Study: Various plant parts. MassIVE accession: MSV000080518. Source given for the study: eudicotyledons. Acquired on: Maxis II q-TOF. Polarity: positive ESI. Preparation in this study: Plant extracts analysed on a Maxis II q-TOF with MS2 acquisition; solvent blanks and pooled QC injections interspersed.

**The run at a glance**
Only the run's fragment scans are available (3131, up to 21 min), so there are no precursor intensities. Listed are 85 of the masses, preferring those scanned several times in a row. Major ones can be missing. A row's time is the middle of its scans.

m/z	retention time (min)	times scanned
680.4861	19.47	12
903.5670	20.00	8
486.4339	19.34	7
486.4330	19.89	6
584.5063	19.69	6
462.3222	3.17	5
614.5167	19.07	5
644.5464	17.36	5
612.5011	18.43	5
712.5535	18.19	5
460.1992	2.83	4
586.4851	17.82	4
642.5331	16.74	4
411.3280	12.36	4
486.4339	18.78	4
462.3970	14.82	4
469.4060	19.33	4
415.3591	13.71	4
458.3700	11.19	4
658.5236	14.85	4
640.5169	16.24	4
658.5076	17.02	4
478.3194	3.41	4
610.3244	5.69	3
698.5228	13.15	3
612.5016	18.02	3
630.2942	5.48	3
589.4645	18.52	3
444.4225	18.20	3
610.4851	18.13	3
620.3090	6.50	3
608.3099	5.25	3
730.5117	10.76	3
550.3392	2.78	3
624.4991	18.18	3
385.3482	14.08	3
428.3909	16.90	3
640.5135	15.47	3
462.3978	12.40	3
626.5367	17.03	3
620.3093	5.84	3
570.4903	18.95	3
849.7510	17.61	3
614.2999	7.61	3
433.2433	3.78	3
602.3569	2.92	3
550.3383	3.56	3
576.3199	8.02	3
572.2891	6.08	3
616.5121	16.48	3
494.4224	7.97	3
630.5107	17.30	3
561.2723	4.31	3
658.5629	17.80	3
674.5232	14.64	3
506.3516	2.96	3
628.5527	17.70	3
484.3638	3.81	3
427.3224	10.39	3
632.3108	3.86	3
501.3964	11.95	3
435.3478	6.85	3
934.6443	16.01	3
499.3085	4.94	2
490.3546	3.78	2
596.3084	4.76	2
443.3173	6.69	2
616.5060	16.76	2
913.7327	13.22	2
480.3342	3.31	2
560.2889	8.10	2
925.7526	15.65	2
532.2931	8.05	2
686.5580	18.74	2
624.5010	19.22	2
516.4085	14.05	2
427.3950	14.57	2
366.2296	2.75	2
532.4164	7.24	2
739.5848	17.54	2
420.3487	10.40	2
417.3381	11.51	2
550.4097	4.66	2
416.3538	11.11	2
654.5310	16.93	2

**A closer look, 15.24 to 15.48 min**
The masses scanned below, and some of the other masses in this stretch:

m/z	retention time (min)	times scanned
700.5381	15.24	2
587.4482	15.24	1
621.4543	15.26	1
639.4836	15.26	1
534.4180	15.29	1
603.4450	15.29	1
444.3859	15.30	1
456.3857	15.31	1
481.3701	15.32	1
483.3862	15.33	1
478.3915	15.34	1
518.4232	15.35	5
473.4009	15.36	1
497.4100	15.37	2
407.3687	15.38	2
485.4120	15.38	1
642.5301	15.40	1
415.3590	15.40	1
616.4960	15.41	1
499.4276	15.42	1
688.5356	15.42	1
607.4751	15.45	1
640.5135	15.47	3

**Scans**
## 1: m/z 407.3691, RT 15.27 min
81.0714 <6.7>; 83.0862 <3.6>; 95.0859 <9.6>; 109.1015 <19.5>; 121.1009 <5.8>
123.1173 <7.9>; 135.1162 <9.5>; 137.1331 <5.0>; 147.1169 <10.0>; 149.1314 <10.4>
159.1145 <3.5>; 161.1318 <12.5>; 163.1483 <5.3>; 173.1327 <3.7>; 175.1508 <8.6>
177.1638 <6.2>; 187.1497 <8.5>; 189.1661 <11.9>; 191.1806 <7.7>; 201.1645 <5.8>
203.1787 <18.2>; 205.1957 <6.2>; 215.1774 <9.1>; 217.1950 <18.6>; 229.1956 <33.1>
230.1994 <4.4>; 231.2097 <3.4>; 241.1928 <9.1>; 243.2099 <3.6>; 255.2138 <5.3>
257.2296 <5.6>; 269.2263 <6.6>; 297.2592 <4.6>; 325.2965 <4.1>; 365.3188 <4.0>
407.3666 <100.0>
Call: C30H47+; most likely C30H50O2 as [M+H-2H2O]+. No structure assigned. A better scan would help confirm this.
Annotated peaks: 83.0862 C6H11+ | 95.0859 C7H11+ | 109.1015 C8H13+ | 137.1331 C10H17+ | 147.1169 C11H15+ | 173.1327 C13H17+ | 177.1638 C13H21+ | 201.1645 C15H21+ | 205.1957 C15H25+ | 217.1950 C16H25+ | 229.1956 C17H25+ | 231.2097 C17H27+ | 243.2099 C18H27+ | 269.2263 C20H29+ | 297.2592 C22H33+ | 365.3188 C27H41+ | 407.3666 C30H47+ precursor

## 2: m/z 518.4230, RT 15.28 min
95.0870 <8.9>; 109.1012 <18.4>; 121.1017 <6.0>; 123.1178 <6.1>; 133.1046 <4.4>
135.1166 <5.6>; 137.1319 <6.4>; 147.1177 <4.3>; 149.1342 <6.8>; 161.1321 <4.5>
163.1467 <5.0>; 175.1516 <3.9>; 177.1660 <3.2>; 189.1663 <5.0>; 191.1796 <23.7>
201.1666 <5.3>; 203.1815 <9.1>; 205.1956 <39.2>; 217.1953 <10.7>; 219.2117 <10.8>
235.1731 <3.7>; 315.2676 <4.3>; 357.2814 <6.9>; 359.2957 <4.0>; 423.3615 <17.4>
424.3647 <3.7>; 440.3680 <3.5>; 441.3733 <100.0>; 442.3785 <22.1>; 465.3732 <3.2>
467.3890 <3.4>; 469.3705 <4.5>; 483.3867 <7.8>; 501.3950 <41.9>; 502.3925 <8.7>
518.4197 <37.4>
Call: C32H56NO4+; most likely C32H52O4 as [M+NH4]+. No structure assigned.
Annotated peaks: 109.1012 C8H13+ | 137.1319 C10H17+ | 147.1177 C11H15+ | 205.1956 C15H25+ | 217.1953 C16H25+ | 219.2117 C16H27+ | 315.2676 C22H35O+ | 359.2957 C24H39O2+ | 423.3615 C30H47O+ | 441.3733 C30H49O2+ | 469.3705 C31H49O3+ | 501.3950 C32H53O4+ | 518.4197 C32H56NO4+ precursor

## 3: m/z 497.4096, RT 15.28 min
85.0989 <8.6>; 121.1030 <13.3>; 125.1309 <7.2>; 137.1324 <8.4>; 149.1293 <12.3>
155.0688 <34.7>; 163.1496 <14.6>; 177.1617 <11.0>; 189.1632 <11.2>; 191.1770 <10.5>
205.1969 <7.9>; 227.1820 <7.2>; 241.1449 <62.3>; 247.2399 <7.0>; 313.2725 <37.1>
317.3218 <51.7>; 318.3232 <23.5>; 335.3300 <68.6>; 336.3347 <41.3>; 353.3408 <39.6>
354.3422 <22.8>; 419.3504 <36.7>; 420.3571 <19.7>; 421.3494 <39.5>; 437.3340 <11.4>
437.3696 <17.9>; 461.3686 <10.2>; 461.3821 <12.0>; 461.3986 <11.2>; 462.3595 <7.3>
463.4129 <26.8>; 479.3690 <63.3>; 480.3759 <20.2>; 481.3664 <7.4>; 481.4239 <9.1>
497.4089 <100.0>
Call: Fragments with one fitting formula: 137.1324 C10H17+. Formula: undetermined. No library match.

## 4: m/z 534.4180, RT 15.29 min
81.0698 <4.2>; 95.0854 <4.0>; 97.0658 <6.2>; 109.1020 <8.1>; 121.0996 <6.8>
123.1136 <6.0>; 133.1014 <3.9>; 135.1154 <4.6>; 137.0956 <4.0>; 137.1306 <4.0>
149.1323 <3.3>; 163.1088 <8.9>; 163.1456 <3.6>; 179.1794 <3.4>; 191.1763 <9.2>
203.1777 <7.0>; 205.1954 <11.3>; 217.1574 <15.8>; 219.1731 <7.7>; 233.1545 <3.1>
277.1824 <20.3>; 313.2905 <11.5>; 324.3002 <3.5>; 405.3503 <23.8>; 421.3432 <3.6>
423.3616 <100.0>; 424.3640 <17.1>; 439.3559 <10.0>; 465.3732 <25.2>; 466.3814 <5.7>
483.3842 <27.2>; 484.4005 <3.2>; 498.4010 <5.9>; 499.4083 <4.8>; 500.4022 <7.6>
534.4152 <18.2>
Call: Tentative composition C32H56NO5+.
Candidates for C32H55NO5 [M+H]+, with the chance of each: CC(C)(O)C1CCC(C)(C2CCC3(C)C2C(O)CC2C4(C)CCC(OC(=O)CN)C(C)(C)C4CCC23C)O1: 0.20 | not listed: 0.80
Annotated peaks: 81.0698 C6H9+ | 95.0854 C7H11+ | 109.1020 C8H13+ | 137.0956 C9H13O+ | 205.1954 C15H25+ | 217.1574 C15H21O+ | 219.1731 C15H23O+ | 277.1824 C20H23N+• | 313.2905 C23H37+ | 405.3503 C30H45+ | 423.3616 C30H47O+ | 439.3559 C30H47O2+ | 534.4152 C32H56NO5+ precursor

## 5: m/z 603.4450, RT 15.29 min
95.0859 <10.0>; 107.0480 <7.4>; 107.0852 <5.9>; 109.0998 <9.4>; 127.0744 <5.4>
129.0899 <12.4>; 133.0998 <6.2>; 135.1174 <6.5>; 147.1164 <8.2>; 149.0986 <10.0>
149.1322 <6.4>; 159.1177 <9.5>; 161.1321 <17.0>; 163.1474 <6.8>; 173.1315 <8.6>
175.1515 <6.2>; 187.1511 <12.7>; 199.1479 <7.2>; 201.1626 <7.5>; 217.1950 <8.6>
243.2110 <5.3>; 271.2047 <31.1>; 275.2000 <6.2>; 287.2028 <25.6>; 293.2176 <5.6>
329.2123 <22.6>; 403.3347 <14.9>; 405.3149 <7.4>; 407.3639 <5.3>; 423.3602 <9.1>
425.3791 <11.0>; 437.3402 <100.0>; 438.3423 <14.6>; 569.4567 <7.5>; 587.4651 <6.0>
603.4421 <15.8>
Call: Tentative composition C40H59O4+.
Annotated peaks: 95.0859 C7H11+ | 107.0852 C8H11+ | 127.0744 C7H11O2+ | 147.1164 C11H15+ | 159.1177 C12H15+ | 173.1315 C13H17+ | 199.1479 C15H19+ | 201.1626 C15H21+ | 217.1950 C16H25+ | 243.2110 C18H27+ | 271.2047 C19H27O+ | 275.2000 C18H27O2+ | 329.2123 C21H29O3+ | 403.3347 C30H43+ | 405.3149 C29H41O+ | 423.3602 C30H47O+ | 425.3791 C30H49O+ | 437.3402 C30H45O2+ | 603.4421 C40H59O4+ precursor

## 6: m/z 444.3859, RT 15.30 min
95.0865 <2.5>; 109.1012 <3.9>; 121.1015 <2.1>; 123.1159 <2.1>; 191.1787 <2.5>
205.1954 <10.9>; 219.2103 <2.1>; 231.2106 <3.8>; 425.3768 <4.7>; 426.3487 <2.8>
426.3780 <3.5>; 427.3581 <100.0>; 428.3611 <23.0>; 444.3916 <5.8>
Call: Ion formula C29H50NO2+; adduct and structure open.
Annotated peaks: 205.1954 C15H25+ | 427.3581 C29H47O2+

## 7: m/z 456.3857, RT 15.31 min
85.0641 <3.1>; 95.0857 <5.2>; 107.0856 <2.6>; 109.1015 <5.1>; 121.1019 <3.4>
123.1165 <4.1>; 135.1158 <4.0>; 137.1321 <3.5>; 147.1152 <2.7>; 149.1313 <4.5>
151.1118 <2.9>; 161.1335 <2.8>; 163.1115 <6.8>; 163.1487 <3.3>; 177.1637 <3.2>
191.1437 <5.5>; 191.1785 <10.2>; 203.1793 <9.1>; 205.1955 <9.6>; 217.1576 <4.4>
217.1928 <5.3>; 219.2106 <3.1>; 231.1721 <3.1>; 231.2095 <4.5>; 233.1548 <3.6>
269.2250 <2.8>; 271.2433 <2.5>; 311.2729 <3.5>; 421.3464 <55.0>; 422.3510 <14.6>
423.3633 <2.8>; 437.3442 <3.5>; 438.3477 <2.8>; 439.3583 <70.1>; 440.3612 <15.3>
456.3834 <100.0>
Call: Ion formula C30H50NO2+; adduct and structure open.
Annotated peaks: 85.0641 C5H9O+ | 95.0857 C7H11+ | 109.1015 C8H13+ | 137.1321 C10H17+ | 151.1118 C10H15O+ | 163.1115 C11H15O+ | 177.1637 C13H21+ | 191.1437 C13H19O+ | 205.1955 C15H25+ | 217.1576 C15H21O+ | 219.2106 C16H27+ | 231.2095 C17H27+ | 233.1548 C15H21O2+ | 311.2729 C23H35+ | 421.3464 C30H45O+ | 439.3583 C30H47O2+ | 456.3834 C30H50NO2+ precursor

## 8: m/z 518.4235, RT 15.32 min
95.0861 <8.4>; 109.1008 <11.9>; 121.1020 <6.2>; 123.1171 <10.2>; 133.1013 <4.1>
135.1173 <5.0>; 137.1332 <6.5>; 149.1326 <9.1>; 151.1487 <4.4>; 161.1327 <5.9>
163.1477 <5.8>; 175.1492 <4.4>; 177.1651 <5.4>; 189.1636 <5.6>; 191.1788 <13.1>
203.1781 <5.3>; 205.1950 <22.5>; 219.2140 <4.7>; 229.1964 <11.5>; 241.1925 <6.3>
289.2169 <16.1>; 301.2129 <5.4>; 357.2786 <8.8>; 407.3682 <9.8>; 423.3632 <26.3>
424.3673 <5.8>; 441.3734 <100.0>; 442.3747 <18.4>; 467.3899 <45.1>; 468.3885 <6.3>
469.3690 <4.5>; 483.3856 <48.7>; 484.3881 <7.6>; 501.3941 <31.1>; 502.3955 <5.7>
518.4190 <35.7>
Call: C32H56NO4+; most likely C32H52O4 as [M+NH4]+. No structure assigned.
Annotated peaks: 95.0861 C7H11+ | 109.1008 C8H13+ | 137.1332 C10H17+ | 151.1487 C11H19+ | 205.1950 C15H25+ | 229.1964 C17H25+ | 289.2169 C19H29O2+ | 357.2786 C24H37O2+ | 407.3682 C30H47+ | 423.3632 C30H47O+ | 441.3734 C30H49O2+ | 469.3690 C31H49O3+ | 483.3856 C32H51O3+ | 501.3941 C32H53O4+ | 518.4190 C32H56NO4+ precursor

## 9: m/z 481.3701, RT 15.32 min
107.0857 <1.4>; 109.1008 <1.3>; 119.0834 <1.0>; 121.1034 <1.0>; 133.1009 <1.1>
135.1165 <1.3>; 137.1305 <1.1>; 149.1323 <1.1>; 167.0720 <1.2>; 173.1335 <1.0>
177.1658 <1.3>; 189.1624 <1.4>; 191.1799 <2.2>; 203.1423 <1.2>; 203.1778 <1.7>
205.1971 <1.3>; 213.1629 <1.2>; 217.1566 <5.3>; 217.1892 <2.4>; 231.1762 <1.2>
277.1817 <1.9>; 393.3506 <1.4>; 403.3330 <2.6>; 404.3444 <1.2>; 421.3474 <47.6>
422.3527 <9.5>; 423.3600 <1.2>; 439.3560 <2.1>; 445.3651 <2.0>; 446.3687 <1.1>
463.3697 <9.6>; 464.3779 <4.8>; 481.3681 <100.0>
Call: Ion formula C32H49O3+; adduct and structure open. Likely class: Prenol lipids.
Annotated peaks: 421.3474 C30H45O+ | 439.3560 C30H47O2+ | 481.3681 C32H49O3+ precursor

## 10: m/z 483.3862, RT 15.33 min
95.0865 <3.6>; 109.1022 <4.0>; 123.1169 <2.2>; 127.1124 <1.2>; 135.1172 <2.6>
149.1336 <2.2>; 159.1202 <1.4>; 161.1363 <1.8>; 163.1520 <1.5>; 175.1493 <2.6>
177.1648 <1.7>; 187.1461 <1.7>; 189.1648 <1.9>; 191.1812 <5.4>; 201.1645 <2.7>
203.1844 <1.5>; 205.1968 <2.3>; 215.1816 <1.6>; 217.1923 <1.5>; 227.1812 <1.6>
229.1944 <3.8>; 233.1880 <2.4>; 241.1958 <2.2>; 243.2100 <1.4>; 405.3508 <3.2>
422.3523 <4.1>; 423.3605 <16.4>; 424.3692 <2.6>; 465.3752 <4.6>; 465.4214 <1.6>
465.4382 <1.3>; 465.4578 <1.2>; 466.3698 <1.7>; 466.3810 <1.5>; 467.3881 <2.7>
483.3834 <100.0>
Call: C32H51O3+; most likely C32H50O3 as [M+H]+. No structure assigned. Likely class: Prenol lipids.
Annotated peaks: 95.0865 C7H11+ | 127.1124 C8H15O+ | 177.1648 C13H21+ | 201.1645 C15H21+ | 229.1944 C17H25+ | 241.1958 C18H25+ | 243.2100 C18H27+ | 405.3508 C30H45+ | 422.3523 C30H46O+• | 423.3605 C30H47O+ | 424.3692 C30H48O+• | 465.3752 C32H49O2+ | 483.3834 C32H51O3+ precursor

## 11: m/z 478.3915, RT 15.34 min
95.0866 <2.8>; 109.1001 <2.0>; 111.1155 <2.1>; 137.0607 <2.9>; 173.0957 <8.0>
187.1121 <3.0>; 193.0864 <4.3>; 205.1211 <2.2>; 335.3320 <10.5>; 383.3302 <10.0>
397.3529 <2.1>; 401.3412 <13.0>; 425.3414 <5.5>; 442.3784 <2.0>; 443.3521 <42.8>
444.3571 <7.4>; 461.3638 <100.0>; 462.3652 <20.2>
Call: Ion formula C29H52NO4+; adduct and structure open.
Annotated peaks: 173.0957 C12H13O+ | 193.0864 C11H13O3+ | 335.3320 C23H43O+ | 383.3302 C27H43O+ | 401.3412 C27H45O2+ | 425.3414 C29H45O2+ | 443.3521 C29H47O3+ | 461.3638 C29H49O4+

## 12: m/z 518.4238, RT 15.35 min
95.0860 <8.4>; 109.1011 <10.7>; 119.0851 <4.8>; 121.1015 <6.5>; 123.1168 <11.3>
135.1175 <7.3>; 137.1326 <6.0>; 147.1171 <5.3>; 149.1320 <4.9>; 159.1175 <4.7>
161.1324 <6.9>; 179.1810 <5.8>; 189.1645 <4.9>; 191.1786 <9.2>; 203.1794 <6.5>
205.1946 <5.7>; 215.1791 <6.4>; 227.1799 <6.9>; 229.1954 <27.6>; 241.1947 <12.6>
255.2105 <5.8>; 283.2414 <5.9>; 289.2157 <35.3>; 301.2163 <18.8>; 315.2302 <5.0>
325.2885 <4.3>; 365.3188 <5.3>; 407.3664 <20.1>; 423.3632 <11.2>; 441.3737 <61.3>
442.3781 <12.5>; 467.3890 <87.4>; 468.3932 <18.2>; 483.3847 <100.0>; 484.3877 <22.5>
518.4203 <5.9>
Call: C32H56NO4+; most likely C32H52O4 as [M+NH4]+. No structure assigned.
Annotated peaks: 95.0860 C7H11+ | 109.1011 C8H13+ | 119.0851 C9H11+ | 137.1326 C10H17+ | 147.1171 C11H15+ | 159.1175 C12H15+ | 205.1946 C15H25+ | 215.1791 C16H23+ | 227.1799 C17H23+ | 229.1954 C17H25+ | 241.1947 C18H25+ | 255.2105 C19H27+ | 283.2414 C21H31+ | 289.2157 C19H29O2+ | 301.2163 C20H29O2+ | 315.2302 C21H31O2+ | 325.2885 C24H37+ | 407.3664 C30H47+ | 423.3632 C30H47O+ | 441.3737 C30H49O2+ | 483.3847 C32H51O3+ | 518.4203 C32H56NO4+ precursor

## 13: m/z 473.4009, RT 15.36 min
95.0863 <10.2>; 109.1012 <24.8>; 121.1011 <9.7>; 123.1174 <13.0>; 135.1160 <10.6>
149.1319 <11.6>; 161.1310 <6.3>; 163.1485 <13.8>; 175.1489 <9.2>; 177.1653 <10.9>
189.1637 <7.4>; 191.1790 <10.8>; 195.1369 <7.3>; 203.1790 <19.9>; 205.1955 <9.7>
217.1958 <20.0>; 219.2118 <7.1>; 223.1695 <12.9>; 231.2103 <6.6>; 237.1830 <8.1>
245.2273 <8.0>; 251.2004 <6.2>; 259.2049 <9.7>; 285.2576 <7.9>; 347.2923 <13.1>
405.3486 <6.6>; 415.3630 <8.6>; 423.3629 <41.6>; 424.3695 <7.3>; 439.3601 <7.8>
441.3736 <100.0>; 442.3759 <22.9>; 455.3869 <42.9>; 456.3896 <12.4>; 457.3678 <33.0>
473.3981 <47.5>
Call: C31H53O3+; most likely C31H52O3 as [M+H]+. No structure assigned. Likely class: Prenol lipids.
Annotated peaks: 95.0863 C7H11+ | 109.1012 C8H13+ | 195.1369 C12H19O2+ | 205.1955 C15H25+ | 217.1958 C16H25+ | 219.2118 C16H27+ | 223.1695 C14H23O2+ | 231.2103 C17H27+ | 245.2273 C18H29+ | 251.2004 C16H27O2+ | 259.2049 C18H27O+ | 285.2576 C21H33+ | 347.2923 C23H39O2+ | 423.3629 C30H47O+ | 441.3736 C30H49O2+ | 455.3869 C31H51O2+ | 457.3678 C30H49O3+ | 473.3981 C31H53O3+ precursor

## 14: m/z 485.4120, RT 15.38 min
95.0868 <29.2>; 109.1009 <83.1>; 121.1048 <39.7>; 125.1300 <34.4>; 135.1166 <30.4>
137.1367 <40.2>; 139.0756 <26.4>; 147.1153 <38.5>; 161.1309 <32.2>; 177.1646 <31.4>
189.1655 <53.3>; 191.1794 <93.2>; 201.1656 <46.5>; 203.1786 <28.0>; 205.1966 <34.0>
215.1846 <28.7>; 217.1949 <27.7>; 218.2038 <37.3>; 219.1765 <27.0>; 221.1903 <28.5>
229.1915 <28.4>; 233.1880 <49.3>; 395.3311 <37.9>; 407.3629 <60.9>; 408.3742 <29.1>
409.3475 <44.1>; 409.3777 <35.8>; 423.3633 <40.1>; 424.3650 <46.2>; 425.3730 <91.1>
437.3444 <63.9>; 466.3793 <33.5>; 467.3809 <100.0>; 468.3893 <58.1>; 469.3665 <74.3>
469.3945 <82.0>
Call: Tentative composition C31H53N2O2+.

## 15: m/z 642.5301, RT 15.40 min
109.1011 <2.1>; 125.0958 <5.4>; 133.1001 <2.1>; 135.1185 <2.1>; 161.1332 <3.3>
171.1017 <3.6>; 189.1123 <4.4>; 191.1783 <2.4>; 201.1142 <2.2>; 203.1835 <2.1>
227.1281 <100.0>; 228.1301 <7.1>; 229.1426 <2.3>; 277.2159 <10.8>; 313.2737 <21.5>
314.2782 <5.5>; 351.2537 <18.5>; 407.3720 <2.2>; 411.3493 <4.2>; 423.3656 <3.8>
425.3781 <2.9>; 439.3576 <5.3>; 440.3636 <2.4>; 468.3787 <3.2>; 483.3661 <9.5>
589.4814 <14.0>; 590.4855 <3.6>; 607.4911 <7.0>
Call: Tentative composition C37H72NO7+.
Annotated peaks: 125.0958 C8H13O+ | 189.1123 C9H17O4+ | 227.1281 C12H19O4+ | 277.2159 C18H29O2+ | 313.2737 C19H37O3+ | 351.2537 C21H35O4+ | 411.3493 C25H47O4+ | 483.3661 C28H51O6+ | 589.4814 C37H65O5+ | 607.4911 C37H67O6+

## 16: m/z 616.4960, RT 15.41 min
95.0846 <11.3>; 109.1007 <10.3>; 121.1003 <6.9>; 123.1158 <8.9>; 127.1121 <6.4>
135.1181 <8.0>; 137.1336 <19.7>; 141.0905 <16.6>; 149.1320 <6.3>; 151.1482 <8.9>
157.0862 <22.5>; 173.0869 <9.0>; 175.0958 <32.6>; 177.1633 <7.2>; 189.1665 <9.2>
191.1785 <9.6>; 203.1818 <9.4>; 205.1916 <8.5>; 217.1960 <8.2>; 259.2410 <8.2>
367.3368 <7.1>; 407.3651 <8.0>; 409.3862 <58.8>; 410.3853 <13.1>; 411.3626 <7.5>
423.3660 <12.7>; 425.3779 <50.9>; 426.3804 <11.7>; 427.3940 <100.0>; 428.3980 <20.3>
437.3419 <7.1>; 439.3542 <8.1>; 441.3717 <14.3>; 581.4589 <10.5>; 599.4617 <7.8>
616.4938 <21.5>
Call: Ion formula C38H66NO5+; adduct and structure open.
Annotated peaks: 95.0846 C7H11+ | 109.1007 C8H13+ | 127.1121 C8H15O+ | 141.0905 C8H13O2+ | 151.1482 C11H19+ | 157.0862 C8H13O3+ | 175.0958 C8H15O4+ | 177.1633 C13H21+ | 217.1960 C16H25+ | 259.2410 C19H31+ | 367.3368 C27H43+ | 407.3651 C30H47+ | 411.3626 C29H47O+ | 425.3779 C30H49O+ | 427.3940 C30H51O+ | 441.3717 C30H49O2+ | 581.4589 C38H61O4+ | 616.4938 C38H66NO5+ precursor

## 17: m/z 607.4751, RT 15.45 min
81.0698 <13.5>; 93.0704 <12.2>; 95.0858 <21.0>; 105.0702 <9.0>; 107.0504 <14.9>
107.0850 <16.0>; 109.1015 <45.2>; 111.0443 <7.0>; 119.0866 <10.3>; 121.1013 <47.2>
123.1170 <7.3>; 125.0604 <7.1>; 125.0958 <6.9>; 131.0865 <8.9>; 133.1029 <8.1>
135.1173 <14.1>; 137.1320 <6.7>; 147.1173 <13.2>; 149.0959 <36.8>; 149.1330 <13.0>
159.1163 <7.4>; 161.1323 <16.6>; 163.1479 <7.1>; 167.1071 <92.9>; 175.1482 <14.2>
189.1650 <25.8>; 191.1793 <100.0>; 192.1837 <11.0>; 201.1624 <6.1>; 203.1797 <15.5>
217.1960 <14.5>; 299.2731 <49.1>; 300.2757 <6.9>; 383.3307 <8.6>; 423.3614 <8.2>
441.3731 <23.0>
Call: Ion formula C40H63O4+; adduct and structure open. Likely class: Prenol lipids.
Annotated peaks: 81.0698 C6H9+ | 93.0704 C7H9+ | 95.0858 C7H11+ | 105.0702 C8H9+ | 107.0850 C8H11+ | 109.1015 C8H13+ | 111.0443 C6H7O2+ | 125.0604 C7H9O2+ | 125.0958 C8H13O+ | 131.0865 C10H11+ | 137.1320 C10H17+ | 147.1173 C11H15+ | 149.0959 C10H13O+ | 159.1163 C12H15+ | 167.1071 C10H15O2+ | 217.1960 C16H25+ | 299.2731 C22H35+ | 383.3307 C27H43O+ | 423.3614 C30H47O+ | 441.3731 C30H49O2+

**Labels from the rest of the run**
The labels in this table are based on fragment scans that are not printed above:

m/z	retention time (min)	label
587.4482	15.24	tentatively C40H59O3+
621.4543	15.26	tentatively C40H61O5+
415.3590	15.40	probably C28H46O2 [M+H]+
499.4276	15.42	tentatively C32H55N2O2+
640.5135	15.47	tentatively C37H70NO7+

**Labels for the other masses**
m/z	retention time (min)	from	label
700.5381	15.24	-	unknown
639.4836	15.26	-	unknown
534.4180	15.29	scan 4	tentatively C32H56NO5+
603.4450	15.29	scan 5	tentatively C40H59O4+
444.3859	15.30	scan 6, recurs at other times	C29H50NO2+ (perhaps background, or a peak's tail)
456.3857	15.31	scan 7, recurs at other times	C30H50NO2+ (perhaps background, or a peak's tail)
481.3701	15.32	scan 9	C32H49O3+
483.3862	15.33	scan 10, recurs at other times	probably C32H50O3 [M+H]+ (perhaps background, or a peak's tail)
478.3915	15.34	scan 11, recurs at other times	C29H52NO4+ (perhaps background, or a peak's tail)
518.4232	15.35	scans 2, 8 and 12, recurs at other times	probably C32H52O4 [M+NH4]+ (perhaps background, or a peak's tail)
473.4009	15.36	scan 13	probably C31H52O3 [M+H]+
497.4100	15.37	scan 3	unknown
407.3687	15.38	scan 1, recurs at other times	probably C30H50O2 [M+H-2H2O]+ (perhaps background, or a peak's tail)
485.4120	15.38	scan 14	tentatively C31H53N2O2+
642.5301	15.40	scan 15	tentatively C37H72NO7+
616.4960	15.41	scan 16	C38H66NO5+
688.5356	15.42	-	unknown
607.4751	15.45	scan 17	C40H63O4+